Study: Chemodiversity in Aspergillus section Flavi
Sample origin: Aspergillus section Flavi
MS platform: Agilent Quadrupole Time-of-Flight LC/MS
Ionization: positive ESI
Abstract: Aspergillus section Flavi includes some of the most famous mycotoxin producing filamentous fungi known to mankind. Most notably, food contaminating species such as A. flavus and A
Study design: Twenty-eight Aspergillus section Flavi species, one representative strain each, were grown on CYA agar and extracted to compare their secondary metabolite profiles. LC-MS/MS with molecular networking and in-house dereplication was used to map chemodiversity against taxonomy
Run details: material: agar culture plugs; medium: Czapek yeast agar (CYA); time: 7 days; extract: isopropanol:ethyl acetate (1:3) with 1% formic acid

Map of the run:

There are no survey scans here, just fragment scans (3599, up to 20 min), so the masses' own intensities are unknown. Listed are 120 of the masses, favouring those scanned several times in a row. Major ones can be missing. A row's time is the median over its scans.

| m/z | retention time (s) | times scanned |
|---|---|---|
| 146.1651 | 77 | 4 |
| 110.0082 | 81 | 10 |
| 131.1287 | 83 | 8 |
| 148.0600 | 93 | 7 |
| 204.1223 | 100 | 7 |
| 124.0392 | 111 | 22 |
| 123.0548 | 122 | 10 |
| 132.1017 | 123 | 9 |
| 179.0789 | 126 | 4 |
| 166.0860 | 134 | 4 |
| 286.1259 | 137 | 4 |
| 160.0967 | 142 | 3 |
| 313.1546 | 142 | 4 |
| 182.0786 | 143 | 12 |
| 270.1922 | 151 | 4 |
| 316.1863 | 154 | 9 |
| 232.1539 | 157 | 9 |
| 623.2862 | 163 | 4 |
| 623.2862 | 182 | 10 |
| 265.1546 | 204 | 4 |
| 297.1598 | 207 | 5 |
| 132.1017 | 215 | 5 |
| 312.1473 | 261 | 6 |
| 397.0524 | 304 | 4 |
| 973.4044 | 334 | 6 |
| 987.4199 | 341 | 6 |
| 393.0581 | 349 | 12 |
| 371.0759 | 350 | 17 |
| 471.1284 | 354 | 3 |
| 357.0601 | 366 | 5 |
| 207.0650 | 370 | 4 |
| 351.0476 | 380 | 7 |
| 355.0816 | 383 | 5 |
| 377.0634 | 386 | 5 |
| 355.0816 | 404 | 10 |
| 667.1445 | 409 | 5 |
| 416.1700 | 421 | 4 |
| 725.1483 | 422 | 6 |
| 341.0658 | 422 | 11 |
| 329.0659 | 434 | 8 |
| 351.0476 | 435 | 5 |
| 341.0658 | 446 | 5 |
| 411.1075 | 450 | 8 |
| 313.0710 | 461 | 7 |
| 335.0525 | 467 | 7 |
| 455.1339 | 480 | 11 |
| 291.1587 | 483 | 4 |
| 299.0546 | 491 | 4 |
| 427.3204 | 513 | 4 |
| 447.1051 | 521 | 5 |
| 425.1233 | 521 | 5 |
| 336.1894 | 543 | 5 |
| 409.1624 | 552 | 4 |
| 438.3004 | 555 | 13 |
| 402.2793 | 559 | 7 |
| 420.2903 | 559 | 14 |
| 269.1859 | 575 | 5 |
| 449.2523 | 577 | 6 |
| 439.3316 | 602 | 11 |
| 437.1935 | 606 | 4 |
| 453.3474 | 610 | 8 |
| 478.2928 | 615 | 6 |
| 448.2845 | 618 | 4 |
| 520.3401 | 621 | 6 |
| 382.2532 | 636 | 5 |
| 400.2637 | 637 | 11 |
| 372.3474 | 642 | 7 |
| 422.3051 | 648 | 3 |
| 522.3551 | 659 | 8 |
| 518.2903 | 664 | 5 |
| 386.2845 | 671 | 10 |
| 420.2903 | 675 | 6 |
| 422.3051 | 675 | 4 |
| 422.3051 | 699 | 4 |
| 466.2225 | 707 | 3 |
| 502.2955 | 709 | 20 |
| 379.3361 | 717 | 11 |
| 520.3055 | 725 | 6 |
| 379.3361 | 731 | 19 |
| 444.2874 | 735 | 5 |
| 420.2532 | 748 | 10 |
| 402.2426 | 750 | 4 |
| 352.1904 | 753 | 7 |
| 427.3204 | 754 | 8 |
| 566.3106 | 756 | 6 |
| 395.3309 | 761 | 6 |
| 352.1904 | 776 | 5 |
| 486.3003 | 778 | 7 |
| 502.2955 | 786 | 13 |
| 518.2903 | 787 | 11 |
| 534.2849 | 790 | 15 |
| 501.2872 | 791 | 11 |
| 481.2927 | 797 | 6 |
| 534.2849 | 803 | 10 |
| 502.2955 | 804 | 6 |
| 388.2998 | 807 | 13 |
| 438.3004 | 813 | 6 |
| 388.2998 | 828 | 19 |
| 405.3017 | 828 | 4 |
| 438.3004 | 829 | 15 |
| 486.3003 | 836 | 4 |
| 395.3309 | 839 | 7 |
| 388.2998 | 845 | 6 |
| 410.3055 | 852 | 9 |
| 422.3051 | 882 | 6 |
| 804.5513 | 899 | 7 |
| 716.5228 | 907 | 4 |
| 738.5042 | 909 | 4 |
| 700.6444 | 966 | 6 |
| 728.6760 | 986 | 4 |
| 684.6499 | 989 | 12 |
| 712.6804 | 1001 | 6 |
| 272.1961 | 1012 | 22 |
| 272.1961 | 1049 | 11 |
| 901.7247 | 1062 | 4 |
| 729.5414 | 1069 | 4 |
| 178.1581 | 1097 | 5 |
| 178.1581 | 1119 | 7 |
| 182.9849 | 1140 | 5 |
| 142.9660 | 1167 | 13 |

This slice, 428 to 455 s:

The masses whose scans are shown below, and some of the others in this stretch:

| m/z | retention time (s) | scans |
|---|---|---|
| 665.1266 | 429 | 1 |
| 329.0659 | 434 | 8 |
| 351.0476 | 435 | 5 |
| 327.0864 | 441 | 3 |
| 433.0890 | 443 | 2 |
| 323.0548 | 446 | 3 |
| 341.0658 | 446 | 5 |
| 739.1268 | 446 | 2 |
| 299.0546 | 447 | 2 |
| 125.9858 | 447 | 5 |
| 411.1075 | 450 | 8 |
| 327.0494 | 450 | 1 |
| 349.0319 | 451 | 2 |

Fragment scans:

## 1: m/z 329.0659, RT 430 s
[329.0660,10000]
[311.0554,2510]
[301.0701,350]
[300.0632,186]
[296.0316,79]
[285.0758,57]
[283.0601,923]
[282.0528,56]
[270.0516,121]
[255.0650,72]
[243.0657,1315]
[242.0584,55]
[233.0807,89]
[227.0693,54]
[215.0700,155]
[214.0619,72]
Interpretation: Ion C17H13O7+, likely [M+H]+ of C17H12O7; structure open.
Candidates for C17H12O7 [M+H]+, with the chance of each:
- aflatoxin G1, COc1cc2c(c3oc(=O)c4c(c13)CCOC4=O)C1C=COC1O2: 0.22
- Aflatoxin M1, COc1cc2c(c3oc(=O)c4c(c13)CCC4=O)C1(O)C=COC1O2: 0.21
- Aflatoxin Q1, COc1cc2c(c3oc(=O)c4c(c13)C(O)CC4=O)C1C=COC1O2: 0.16
- Aflatoxin B1 exo-8,9-epoxide, COc1cc2c(c3oc(=O)c4c(c13)CCC4=O)C1C(O2)OC2OC21: 0.05
- other: 0.36
Peak assignments:
- 329.0660 = C17H13O7+ precursor
- 311.0554 = C17H11O6+
- 301.0701 = C16H13O6+
- 283.0601 = C16H11O5+
- 243.0657 = C14H11O4+
- 215.0700 = C13H11O3+

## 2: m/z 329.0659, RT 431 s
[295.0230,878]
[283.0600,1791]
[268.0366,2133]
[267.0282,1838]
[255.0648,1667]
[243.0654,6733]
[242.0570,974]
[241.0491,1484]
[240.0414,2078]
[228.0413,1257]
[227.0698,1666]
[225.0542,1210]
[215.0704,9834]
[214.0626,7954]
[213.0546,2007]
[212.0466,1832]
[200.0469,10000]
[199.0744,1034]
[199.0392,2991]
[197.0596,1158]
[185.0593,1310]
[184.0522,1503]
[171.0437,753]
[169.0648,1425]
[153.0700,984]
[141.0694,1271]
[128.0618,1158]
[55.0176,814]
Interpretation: Ion C17H13O7+, likely [M+H]+ of C17H12O7; structure open.
Candidates for C17H12O7 [M+H]+, with the chance of each:
- aflatoxin G1, COc1cc2c(c3oc(=O)c4c(c13)CCOC4=O)C1C=COC1O2: 0.24
- Aflatoxin M1, COc1cc2c(c3oc(=O)c4c(c13)CCC4=O)C1(O)C=COC1O2: 0.06
- other: 0.70
Peak assignments:
- 283.0600 = C16H11O5+
- 268.0366 = C15H8O5+•
- 255.0648 = C15H11O4+
- 243.0654 = C14H11O4+
- 241.0491 = C14H9O4+
- 240.0414 = C14H8O4+•
- 228.0413 = C13H8O4+•
- 227.0698 = C14H11O3+
- 225.0542 = C14H9O3+
- 215.0704 = C13H11O3+
- 214.0626 = C13H10O3+•
- 213.0546 = C13H9O3+
- 212.0466 = C13H8O3+•
- 200.0469 = C12H8O3+•
- 199.0744 = C13H11O2+
- 199.0392 = C12H7O3+
- 197.0596 = C13H9O2+
- 185.0593 = C12H9O2+
- 184.0522 = C12H8O2+•
- 171.0437 = C11H7O2+
- 169.0648 = C12H9O+
- 153.0700 = C12H9+
- 141.0694 = C11H9+
- 128.0618 = C10H8+•
- 55.0176 = C3H3O+

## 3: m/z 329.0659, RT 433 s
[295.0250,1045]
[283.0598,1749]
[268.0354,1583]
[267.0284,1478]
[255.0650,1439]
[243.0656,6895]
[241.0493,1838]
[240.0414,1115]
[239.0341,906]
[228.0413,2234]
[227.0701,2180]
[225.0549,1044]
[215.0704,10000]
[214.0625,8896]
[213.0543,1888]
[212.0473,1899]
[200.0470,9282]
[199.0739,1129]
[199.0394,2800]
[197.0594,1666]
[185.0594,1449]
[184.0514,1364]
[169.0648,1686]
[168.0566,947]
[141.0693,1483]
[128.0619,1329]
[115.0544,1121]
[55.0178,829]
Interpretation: Ion C17H13O7+, likely [M+H]+ of C17H12O7; structure open. Likely class: Coumarins and derivatives.
Candidates for C17H12O7 [M+H]+, with the chance of each:
- aflatoxin G1, COc1cc2c(c3oc(=O)c4c(c13)CCOC4=O)C1C=COC1O2: 0.24
- Aflatoxin M1, COc1cc2c(c3oc(=O)c4c(c13)CCC4=O)C1(O)C=COC1O2: 0.06
- other: 0.70
Peak assignments:
- 283.0598 = C16H11O5+
- 268.0354 = C15H8O5+•
- 255.0650 = C15H11O4+
- 243.0656 = C14H11O4+
- 241.0493 = C14H9O4+
- 240.0414 = C14H8O4+•
- 228.0413 = C13H8O4+•
- 227.0701 = C14H11O3+
- 225.0549 = C14H9O3+
- 215.0704 = C13H11O3+
- 214.0625 = C13H10O3+•
- 213.0543 = C13H9O3+
- 212.0473 = C13H8O3+•
- 200.0470 = C12H8O3+•
- 199.0394 = C12H7O3+
- 197.0594 = C13H9O2+
- 185.0594 = C12H9O2+
- 184.0514 = C12H8O2+•
- 169.0648 = C12H9O+
- 141.0693 = C11H9+
- 128.0619 = C10H8+•
- 115.0544 = C9H7+
- 55.0178 = C3H3O+

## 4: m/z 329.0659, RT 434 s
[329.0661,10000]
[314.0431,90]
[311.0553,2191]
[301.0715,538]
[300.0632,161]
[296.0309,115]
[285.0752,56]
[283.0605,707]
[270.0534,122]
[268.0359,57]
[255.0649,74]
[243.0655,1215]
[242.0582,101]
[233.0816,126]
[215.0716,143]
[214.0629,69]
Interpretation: Ion C17H13O7+, likely [M+H]+ of C17H12O7; structure open.
Candidates for C17H12O7 [M+H]+, with the chance of each:
- aflatoxin G1, COc1cc2c(c3oc(=O)c4c(c13)CCOC4=O)C1C=COC1O2: 0.22
- Aflatoxin M1, COc1cc2c(c3oc(=O)c4c(c13)CCC4=O)C1(O)C=COC1O2: 0.21
- Aflatoxin Q1, COc1cc2c(c3oc(=O)c4c(c13)C(O)CC4=O)C1C=COC1O2: 0.16
- Aflatoxin B1 exo-8,9-epoxide, COc1cc2c(c3oc(=O)c4c(c13)CCC4=O)C1C(O2)OC2OC21: 0.05
- other: 0.36
Peak assignments:
- 329.0661 = C17H13O7+ precursor
- 311.0553 = C17H11O6+
- 283.0605 = C16H11O5+
- 243.0655 = C14H11O4+

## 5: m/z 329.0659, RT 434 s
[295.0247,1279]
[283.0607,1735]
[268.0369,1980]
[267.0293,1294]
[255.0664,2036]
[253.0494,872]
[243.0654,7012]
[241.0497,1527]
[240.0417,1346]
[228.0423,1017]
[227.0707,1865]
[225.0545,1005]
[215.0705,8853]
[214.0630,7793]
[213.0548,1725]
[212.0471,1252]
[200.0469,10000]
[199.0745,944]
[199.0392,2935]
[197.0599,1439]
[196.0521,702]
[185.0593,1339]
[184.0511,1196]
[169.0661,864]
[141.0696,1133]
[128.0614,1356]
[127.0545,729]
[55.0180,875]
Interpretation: Ion C17H13O7+, likely [M+H]+ of C17H12O7; structure open.
Candidates for C17H12O7 [M+H]+, with the chance of each:
- aflatoxin G1, COc1cc2c(c3oc(=O)c4c(c13)CCOC4=O)C1C=COC1O2: 0.24
- Aflatoxin M1, COc1cc2c(c3oc(=O)c4c(c13)CCC4=O)C1(O)C=COC1O2: 0.06
- other: 0.70
Peak assignments:
- 283.0607 = C16H11O5+
- 268.0369 = C15H8O5+•
- 253.0494 = C15H9O4+
- 243.0654 = C14H11O4+
- 241.0497 = C14H9O4+
- 240.0417 = C14H8O4+•
- 228.0423 = C13H8O4+•
- 227.0707 = C14H11O3+
- 225.0545 = C14H9O3+
- 215.0705 = C13H11O3+
- 214.0630 = C13H10O3+•
- 213.0548 = C13H9O3+
- 212.0471 = C13H8O3+•
- 200.0469 = C12H8O3+•
- 199.0745 = C13H11O2+
- 199.0392 = C12H7O3+
- 197.0599 = C13H9O2+
- 185.0593 = C12H9O2+
- 184.0511 = C12H8O2+•
- 141.0696 = C11H9+
- 128.0614 = C10H8+•
- 127.0545 = C10H7+
- 55.0180 = C3H3O+

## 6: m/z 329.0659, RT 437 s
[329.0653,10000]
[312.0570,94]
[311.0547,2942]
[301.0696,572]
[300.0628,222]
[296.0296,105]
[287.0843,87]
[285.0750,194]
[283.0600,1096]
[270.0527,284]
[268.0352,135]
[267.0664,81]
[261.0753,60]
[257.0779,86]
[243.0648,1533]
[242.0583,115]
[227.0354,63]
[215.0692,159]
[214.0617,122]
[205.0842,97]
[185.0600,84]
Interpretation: Ion C17H13O7+, likely [M+H]+ of C17H12O7; structure open.
Candidates for C17H12O7 [M+H]+, with the chance of each:
- aflatoxin G1, COc1cc2c(c3oc(=O)c4c(c13)CCOC4=O)C1C=COC1O2: 0.22
- Aflatoxin M1, COc1cc2c(c3oc(=O)c4c(c13)CCC4=O)C1(O)C=COC1O2: 0.21
- Aflatoxin Q1, COc1cc2c(c3oc(=O)c4c(c13)C(O)CC4=O)C1C=COC1O2: 0.16
- Aflatoxin B1 exo-8,9-epoxide, COc1cc2c(c3oc(=O)c4c(c13)CCC4=O)C1C(O2)OC2OC21: 0.05
- other: 0.36
Peak assignments:
- 329.0653 = C17H13O7+ precursor
- 311.0547 = C17H11O6+
- 301.0696 = C16H13O6+
- 285.0750 = C16H13O5+
- 283.0600 = C16H11O5+
- 243.0648 = C14H11O4+
- 215.0692 = C13H11O3+

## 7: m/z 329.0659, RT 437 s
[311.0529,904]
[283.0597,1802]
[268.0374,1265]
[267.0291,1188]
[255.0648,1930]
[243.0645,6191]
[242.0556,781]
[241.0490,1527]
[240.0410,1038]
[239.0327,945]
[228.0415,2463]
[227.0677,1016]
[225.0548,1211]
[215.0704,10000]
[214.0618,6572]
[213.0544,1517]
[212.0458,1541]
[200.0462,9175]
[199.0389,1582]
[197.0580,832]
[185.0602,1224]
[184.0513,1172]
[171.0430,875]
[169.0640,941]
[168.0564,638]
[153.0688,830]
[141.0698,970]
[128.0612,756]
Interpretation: Ion C17H13O7+, likely [M+H]+ of C17H12O7; structure open.
Candidates for C17H12O7 [M+H]+, with the chance of each:
- aflatoxin G1, COc1cc2c(c3oc(=O)c4c(c13)CCOC4=O)C1C=COC1O2: 0.24
- Aflatoxin M1, COc1cc2c(c3oc(=O)c4c(c13)CCC4=O)C1(O)C=COC1O2: 0.06
- other: 0.70
Peak assignments:
- 283.0597 = C16H11O5+
- 255.0648 = C15H11O4+
- 243.0645 = C14H11O4+
- 241.0490 = C14H9O4+
- 240.0410 = C14H8O4+•
- 228.0415 = C13H8O4+•
- 225.0548 = C14H9O3+
- 215.0704 = C13H11O3+
- 214.0618 = C13H10O3+•
- 213.0544 = C13H9O3+
- 212.0458 = C13H8O3+•
- 200.0462 = C12H8O3+•
- 199.0389 = C12H7O3+
- 185.0602 = C12H9O2+
- 184.0513 = C12H8O2+•
- 171.0430 = C11H7O2+
- 169.0640 = C12H9O+
- 153.0688 = C12H9+
- 141.0698 = C11H9+

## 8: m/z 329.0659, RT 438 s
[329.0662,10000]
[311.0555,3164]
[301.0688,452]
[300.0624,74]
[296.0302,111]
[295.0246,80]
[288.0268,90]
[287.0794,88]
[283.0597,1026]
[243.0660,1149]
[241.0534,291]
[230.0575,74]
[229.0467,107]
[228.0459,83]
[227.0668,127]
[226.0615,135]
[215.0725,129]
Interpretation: Ion C17H13O7+, likely [M+H]+ of C17H12O7; structure open.
Candidates for C17H12O7 [M+H]+, with the chance of each:
- aflatoxin G1, COc1cc2c(c3oc(=O)c4c(c13)CCOC4=O)C1C=COC1O2: 0.22
- Aflatoxin M1, COc1cc2c(c3oc(=O)c4c(c13)CCC4=O)C1(O)C=COC1O2: 0.21
- Aflatoxin Q1, COc1cc2c(c3oc(=O)c4c(c13)C(O)CC4=O)C1C=COC1O2: 0.16
- Aflatoxin B1 exo-8,9-epoxide, COc1cc2c(c3oc(=O)c4c(c13)CCC4=O)C1C(O2)OC2OC21: 0.05
- other: 0.36
Peak assignments:
- 329.0662 = C17H13O7+ precursor
- 311.0555 = C17H11O6+
- 301.0688 = C16H13O6+
- 283.0597 = C16H11O5+

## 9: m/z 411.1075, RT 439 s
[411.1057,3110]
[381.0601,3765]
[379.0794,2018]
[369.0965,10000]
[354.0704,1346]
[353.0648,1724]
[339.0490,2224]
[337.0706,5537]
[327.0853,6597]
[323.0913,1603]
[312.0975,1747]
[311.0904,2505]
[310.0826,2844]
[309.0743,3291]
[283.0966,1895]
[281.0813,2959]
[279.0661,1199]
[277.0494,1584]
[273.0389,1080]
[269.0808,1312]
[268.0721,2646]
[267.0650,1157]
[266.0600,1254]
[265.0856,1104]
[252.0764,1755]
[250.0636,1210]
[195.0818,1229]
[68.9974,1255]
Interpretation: Ion C22H19O8+, likely [M+H]+ of C22H18O8; structure open.
Peak assignments:
- 411.1057 = C22H19O8+ precursor
- 381.0601 = C20H13O8+
- 379.0794 = C21H15O7+
- 369.0965 = C20H17O7+
- 353.0648 = C19H13O7+
- 339.0490 = C18H11O7+
- 337.0706 = C19H13O6+
- 327.0853 = C18H15O6+
- 323.0913 = C19H15O5+
- 312.0975 = C18H16O5+•
- 311.0904 = C18H15O5+
- 310.0826 = C18H14O5+•
- 309.0743 = C18H13O5+
- 283.0966 = C17H15O4+
- 281.0813 = C17H13O4+
- 277.0494 = C17H9O4+
- 273.0389 = C14H9O6+
- 269.0808 = C16H13O4+
- 268.0721 = C16H12O4+•
- 267.0650 = C16H11O4+
- 265.0856 = C17H13O3+
- 68.9974 = C3HO2+

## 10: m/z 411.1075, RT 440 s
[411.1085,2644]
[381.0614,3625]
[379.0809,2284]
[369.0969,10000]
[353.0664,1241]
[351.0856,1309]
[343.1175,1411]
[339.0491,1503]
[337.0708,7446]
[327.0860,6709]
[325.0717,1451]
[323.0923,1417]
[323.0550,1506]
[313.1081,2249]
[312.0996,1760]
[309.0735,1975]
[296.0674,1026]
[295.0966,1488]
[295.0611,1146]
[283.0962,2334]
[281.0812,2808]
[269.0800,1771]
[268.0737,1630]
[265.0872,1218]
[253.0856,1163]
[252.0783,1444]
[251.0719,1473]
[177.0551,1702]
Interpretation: Ion C22H19O8+, likely [M+H]+ of C22H18O8; structure open.
Peak assignments:
- 411.1085 = C22H19O8+ precursor
- 381.0614 = C20H13O8+
- 379.0809 = C21H15O7+
- 369.0969 = C20H17O7+
- 353.0664 = C19H13O7+
- 351.0856 = C20H15O6+
- 339.0491 = C18H11O7+
- 337.0708 = C19H13O6+
- 327.0860 = C18H15O6+
- 323.0550 = C18H11O6+
- 312.0996 = C18H16O5+•
- 296.0674 = C17H12O5+•
- 295.0966 = C18H15O4+
- 283.0962 = C17H15O4+
- 281.0812 = C17H13O4+
- 269.0800 = C16H13O4+
- 253.0856 = C16H13O3+
- 252.0783 = C16H12O3+•
- 177.0551 = C10H9O3+

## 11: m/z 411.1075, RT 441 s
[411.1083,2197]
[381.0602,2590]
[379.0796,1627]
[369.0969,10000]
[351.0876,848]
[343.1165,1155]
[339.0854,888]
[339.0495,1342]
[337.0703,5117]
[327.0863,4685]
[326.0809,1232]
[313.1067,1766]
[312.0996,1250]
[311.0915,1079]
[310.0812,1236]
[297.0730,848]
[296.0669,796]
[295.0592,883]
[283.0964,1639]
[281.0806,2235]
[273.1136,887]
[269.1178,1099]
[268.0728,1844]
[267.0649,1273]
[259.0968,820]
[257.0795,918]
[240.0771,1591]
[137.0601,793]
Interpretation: Ion C22H19O8+, likely [M+H]+ of C22H18O8; structure open.
Peak assignments:
- 411.1083 = C22H19O8+ precursor
- 381.0602 = C20H13O8+
- 379.0796 = C21H15O7+
- 369.0969 = C20H17O7+
- 339.0854 = C19H15O6+
- 339.0495 = C18H11O7+
- 337.0703 = C19H13O6+
- 327.0863 = C18H15O6+
- 313.1067 = C18H17O5+
- 312.0996 = C18H16O5+•
- 311.0915 = C18H15O5+
- 295.0592 = C17H11O5+
- 283.0964 = C17H15O4+
- 281.0806 = C17H13O4+
- 268.0728 = C16H12O4+•
- 267.0649 = C16H11O4+
- 259.0968 = C15H15O4+
- 257.0795 = C15H13O4+
- 240.0771 = C15H12O3+•
- 137.0601 = C8H9O2+

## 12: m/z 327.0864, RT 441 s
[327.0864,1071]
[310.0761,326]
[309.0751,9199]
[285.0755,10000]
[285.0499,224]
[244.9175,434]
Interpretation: Ion C18H15O6+, likely [M+H]+ of C18H14O6; structure open.
Candidates for C18H14O6 [M+H]+, with the chance of each:
- COc1cc(O)c2c(c1)C(=O)c1cc(C)c(C(C)=O)c(O)c1C2=O: 0.24
- other: 0.76
Peak assignments:
- 327.0864 = C18H15O6+ precursor
- 309.0751 = C18H13O5+
- 285.0755 = C16H13O5+

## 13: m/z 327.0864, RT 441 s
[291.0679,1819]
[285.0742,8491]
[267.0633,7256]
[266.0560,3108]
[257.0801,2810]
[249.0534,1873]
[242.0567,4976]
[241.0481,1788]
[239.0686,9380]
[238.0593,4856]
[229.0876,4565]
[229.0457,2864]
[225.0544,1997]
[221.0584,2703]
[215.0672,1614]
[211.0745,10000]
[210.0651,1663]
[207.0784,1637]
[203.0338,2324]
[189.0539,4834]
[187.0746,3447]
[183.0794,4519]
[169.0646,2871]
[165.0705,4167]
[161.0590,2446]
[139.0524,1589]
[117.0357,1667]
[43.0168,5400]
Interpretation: Ion C18H15O6+, likely [M+H]+ of C18H14O6; structure open.
Peak assignments:
- 285.0742 = C16H13O5+
- 266.0560 = C16H10O4+•
- 257.0801 = C15H13O4+
- 249.0534 = C16H9O3+
- 242.0567 = C14H10O4+•
- 241.0481 = C14H9O4+
- 225.0544 = C14H9O3+
- 221.0584 = C15H9O2+
- 211.0745 = C14H11O2+
- 203.0338 = C11H7O4+
- 189.0539 = C11H9O3+
- 187.0746 = C12H11O2+
- 183.0794 = C13H11O+
- 169.0646 = C12H9O+
- 165.0705 = C13H9+
- 161.0590 = C10H9O2+
- 43.0168 = C2H3O+

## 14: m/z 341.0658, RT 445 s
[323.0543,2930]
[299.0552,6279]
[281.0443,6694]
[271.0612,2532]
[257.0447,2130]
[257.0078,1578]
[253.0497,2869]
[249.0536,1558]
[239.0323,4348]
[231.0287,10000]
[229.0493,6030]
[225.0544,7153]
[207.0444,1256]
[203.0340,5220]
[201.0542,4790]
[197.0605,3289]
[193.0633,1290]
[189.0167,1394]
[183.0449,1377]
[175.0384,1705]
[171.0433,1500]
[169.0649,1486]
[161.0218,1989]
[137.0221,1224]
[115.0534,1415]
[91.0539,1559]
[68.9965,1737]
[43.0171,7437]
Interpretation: Ion C18H13O7+, likely [M+H]+ of C18H12O7; structure open.
Peak assignments:
- 323.0543 = C18H11O6+
- 299.0552 = C16H11O6+
- 281.0443 = C16H9O5+
- 257.0447 = C14H9O5+
- 253.0497 = C15H9O4+
- 249.0536 = C16H9O3+
- 231.0287 = C12H7O5+
- 229.0493 = C13H9O4+
- 225.0544 = C14H9O3+
- 203.0340 = C11H7O4+
- 201.0542 = C12H9O3+
- 175.0384 = C10H7O3+
- 171.0433 = C11H7O2+
- 169.0649 = C12H9O+
- 137.0221 = C7H5O3+
- 115.0534 = C9H7+
- 91.0539 = C7H7+
- 68.9965 = C3HO2+
- 43.0171 = C2H3O+

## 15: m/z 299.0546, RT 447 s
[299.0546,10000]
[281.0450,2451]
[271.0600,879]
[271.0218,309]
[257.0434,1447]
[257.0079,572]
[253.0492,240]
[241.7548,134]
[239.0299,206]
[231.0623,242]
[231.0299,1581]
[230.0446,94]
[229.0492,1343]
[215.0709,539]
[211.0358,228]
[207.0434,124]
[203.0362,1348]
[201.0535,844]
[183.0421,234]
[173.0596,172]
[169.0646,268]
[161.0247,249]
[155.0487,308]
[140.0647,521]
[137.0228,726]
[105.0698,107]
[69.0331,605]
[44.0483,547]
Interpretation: Ion C16H11O6+, likely [M+H]+ of C16H10O6; structure open.
Peak assignments:
- 299.0546 = C16H11O6+ precursor
- 281.0450 = C16H9O5+
- 271.0600 = C15H11O5+
- 257.0434 = C14H9O5+
- 253.0492 = C15H9O4+
- 229.0492 = C13H9O4+
- 201.0535 = C12H9O3+
- 169.0646 = C12H9O+
- 155.0487 = C11H7O+
- 137.0228 = C7H5O3+
- 69.0331 = C4H5O+

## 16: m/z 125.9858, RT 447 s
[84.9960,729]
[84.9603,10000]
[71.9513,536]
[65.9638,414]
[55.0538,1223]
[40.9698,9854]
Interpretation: Reads as inorganic or metal-containing ion.

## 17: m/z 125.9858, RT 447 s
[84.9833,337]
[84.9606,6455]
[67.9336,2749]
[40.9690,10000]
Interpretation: Reads as inorganic or metal-containing ion.

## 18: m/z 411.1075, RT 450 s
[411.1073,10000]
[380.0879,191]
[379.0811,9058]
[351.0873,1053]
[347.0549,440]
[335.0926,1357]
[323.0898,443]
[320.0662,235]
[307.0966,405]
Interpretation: Ion C22H19O8+, likely [M+H]+ of C22H18O8; structure open.
Peak assignments:
- 411.1073 = C22H19O8+ precursor
- 379.0811 = C21H15O7+
- 347.0549 = C20H11O6+
- 323.0898 = C19H15O5+
- 307.0966 = C19H15O4+

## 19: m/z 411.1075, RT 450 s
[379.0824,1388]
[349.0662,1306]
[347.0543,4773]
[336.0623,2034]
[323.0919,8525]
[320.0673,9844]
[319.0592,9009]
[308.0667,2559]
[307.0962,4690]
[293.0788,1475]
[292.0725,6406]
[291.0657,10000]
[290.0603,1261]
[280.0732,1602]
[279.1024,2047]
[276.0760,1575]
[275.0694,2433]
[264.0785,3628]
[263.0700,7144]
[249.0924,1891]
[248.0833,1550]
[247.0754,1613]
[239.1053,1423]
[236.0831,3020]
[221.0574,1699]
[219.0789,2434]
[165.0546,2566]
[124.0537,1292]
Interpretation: Ion C22H19O8+, likely [M+H]+ of C22H18O8; structure open.
Peak assignments:
- 347.0543 = C20H11O6+
- 336.0623 = C19H12O6+•
- 323.0919 = C19H15O5+
- 320.0673 = C19H12O5+•
- 319.0592 = C19H11O5+
- 308.0667 = C18H12O5+•
- 307.0962 = C19H15O4+
- 292.0725 = C18H12O4+•
- 291.0657 = C18H11O4+
- 280.0732 = C17H12O4+•
- 275.0694 = C18H11O3+
- 264.0785 = C17H12O3+•
- 263.0700 = C17H11O3+
- 248.0833 = C17H12O2+•
- 247.0754 = C17H11O2+
- 239.1053 = C16H15O2+
- 236.0831 = C16H12O2+•
- 165.0546 = C9H9O3+

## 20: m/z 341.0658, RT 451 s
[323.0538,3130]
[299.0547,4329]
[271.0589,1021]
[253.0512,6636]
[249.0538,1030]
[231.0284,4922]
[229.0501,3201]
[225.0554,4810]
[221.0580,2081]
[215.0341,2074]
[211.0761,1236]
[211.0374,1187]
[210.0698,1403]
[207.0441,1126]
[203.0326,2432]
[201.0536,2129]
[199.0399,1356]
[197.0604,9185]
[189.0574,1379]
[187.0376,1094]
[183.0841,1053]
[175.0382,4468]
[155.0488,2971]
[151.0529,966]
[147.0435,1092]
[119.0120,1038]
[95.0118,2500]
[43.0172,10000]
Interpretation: Ion C18H13O7+, likely [M+H]+ of C18H12O7; structure open.
Peak assignments:
- 323.0538 = C18H11O6+
- 299.0547 = C16H11O6+
- 271.0589 = C15H11O5+
- 249.0538 = C16H9O3+
- 231.0284 = C12H7O5+
- 229.0501 = C13H9O4+
- 215.0341 = C12H7O4+
- 203.0326 = C11H7O4+
- 201.0536 = C12H9O3+
- 187.0376 = C11H7O3+
- 175.0382 = C10H7O3+
- 155.0488 = C11H7O+
- 147.0435 = C9H7O2+
- 95.0118 = C5H3O2+
- 43.0172 = C2H3O+

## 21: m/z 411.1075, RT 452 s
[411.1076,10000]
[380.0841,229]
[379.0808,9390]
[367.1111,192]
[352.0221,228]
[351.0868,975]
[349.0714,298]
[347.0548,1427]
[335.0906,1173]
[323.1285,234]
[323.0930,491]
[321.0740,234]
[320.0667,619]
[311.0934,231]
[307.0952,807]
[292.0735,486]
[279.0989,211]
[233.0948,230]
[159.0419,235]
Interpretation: Ion C22H19O8+, likely [M+H]+ of C22H18O8; structure open.
Peak assignments:
- 411.1076 = C22H19O8+ precursor
- 379.0808 = C21H15O7+
- 351.0868 = C20H15O6+
- 347.0548 = C20H11O6+
- 335.0906 = C20H15O5+
- 307.0952 = C19H15O4+

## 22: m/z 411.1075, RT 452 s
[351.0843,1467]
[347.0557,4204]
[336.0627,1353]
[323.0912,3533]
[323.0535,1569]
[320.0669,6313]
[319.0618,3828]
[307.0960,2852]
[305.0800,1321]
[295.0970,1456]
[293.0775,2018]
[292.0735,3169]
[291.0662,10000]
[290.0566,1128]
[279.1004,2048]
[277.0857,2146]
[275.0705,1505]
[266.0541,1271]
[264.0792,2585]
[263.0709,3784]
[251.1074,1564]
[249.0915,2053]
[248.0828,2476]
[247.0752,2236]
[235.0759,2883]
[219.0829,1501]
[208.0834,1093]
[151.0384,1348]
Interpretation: Ion C22H19O8+, likely [M+H]+ of C22H18O8; structure open.
Peak assignments:
- 351.0843 = C20H15O6+
- 347.0557 = C20H11O6+
- 336.0627 = C19H12O6+•
- 323.0912 = C19H15O5+
- 323.0535 = C18H11O6+
- 320.0669 = C19H12O5+•
- 307.0960 = C19H15O4+
- 305.0800 = C19H13O4+
- 295.0970 = C18H15O4+
- 292.0735 = C18H12O4+•
- 290.0566 = C18H10O4+•
- 279.1004 = C18H15O3+
- 277.0857 = C18H13O3+
- 275.0705 = C18H11O3+
- 249.0915 = C17H13O2+
- 248.0828 = C17H12O2+•
- 247.0752 = C17H11O2+
- 235.0759 = C16H11O2+
- 151.0384 = C8H7O3+

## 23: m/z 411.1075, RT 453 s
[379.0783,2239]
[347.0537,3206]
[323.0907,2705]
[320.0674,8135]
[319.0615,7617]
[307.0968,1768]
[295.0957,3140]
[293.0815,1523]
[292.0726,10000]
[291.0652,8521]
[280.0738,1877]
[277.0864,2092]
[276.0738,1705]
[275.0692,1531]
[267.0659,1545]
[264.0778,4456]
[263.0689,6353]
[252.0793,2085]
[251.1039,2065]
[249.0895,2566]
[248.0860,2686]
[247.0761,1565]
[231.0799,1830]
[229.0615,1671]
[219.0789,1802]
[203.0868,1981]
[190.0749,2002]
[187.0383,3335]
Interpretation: Ion C22H19O8+, likely [M+H]+ of C22H18O8; structure open.
Candidates for C22H18O8 [M+H]+, with the chance of each:
- Cleistanone(rac), COc1cc2c(O)c3c(c(-c4ccc5c(c4)OCO5)c2cc1OC)C(=O)OC3OC: 0.06
- Dehydropodophyllotoxin, COc1cc(-c2c3c(c(O)c4cc5c(cc24)OCO5)COC3=O)cc(OC)c1OC: 0.04
- COC(=O)c1c(O)cc(O)cc1-c1ccc(-c2cc(O)cc(O)c2C(=O)OC)cc1: 0.03
- other: 0.87
Peak assignments:
- 347.0537 = C20H11O6+
- 323.0907 = C19H15O5+
- 320.0674 = C19H12O5+•
- 307.0968 = C19H15O4+
- 295.0957 = C18H15O4+
- 293.0815 = C18H13O4+
- 292.0726 = C18H12O4+•
- 291.0652 = C18H11O4+
- 277.0864 = C18H13O3+
- 275.0692 = C18H11O3+
- 264.0778 = C17H12O3+•
- 263.0689 = C17H11O3+
- 249.0895 = C17H13O2+
- 231.0799 = C17H11O+
- 187.0383 = C11H7O3+

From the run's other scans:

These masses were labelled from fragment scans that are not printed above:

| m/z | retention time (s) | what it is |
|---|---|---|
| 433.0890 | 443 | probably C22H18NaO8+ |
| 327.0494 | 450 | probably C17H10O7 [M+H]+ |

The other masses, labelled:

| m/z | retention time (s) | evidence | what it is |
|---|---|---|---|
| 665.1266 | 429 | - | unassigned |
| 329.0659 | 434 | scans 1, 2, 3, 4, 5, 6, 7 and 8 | probably C17H12O7 [M+H]+ |
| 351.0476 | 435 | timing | probably [M+Na]+ of the molecule that gives 329.0659 (C17H12O7) |
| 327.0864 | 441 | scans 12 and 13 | probably C18H14O6 [M+H]+ |
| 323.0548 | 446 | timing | probably [M+H-H2O]+ of the molecule that gives 341.0658 (C18H12O7) |
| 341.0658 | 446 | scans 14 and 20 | probably C18H12O7 [M+H]+ |
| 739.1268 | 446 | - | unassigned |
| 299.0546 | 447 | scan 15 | probably C16H10O6 [M+H]+ |
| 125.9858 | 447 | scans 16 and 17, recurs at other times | probably an inorganic or metal-containing ion (perhaps background, or a peak's tail) |
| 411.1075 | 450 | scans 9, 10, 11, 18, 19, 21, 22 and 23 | probably C22H18O8 [M+H]+ |
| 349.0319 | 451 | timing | probably [M+Na]+ of the molecule that gives 327.0494 (C17H10O7) |

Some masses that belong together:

- At 434 s, 2 masses probably come from one molecule, C17H12O7: 329.0659 [M+H]+ and 351.0476 [M+Na]+.
- At 446 s, 2 masses probably come from one molecule, C18H12O7: 341.0658 [M+H]+ and 323.0548 [M+H-H2O]+.
- At 450 s, 2 masses probably come from one molecule, C17H10O7: 327.0494 [M+H]+ and 349.0319 [M+Na]+.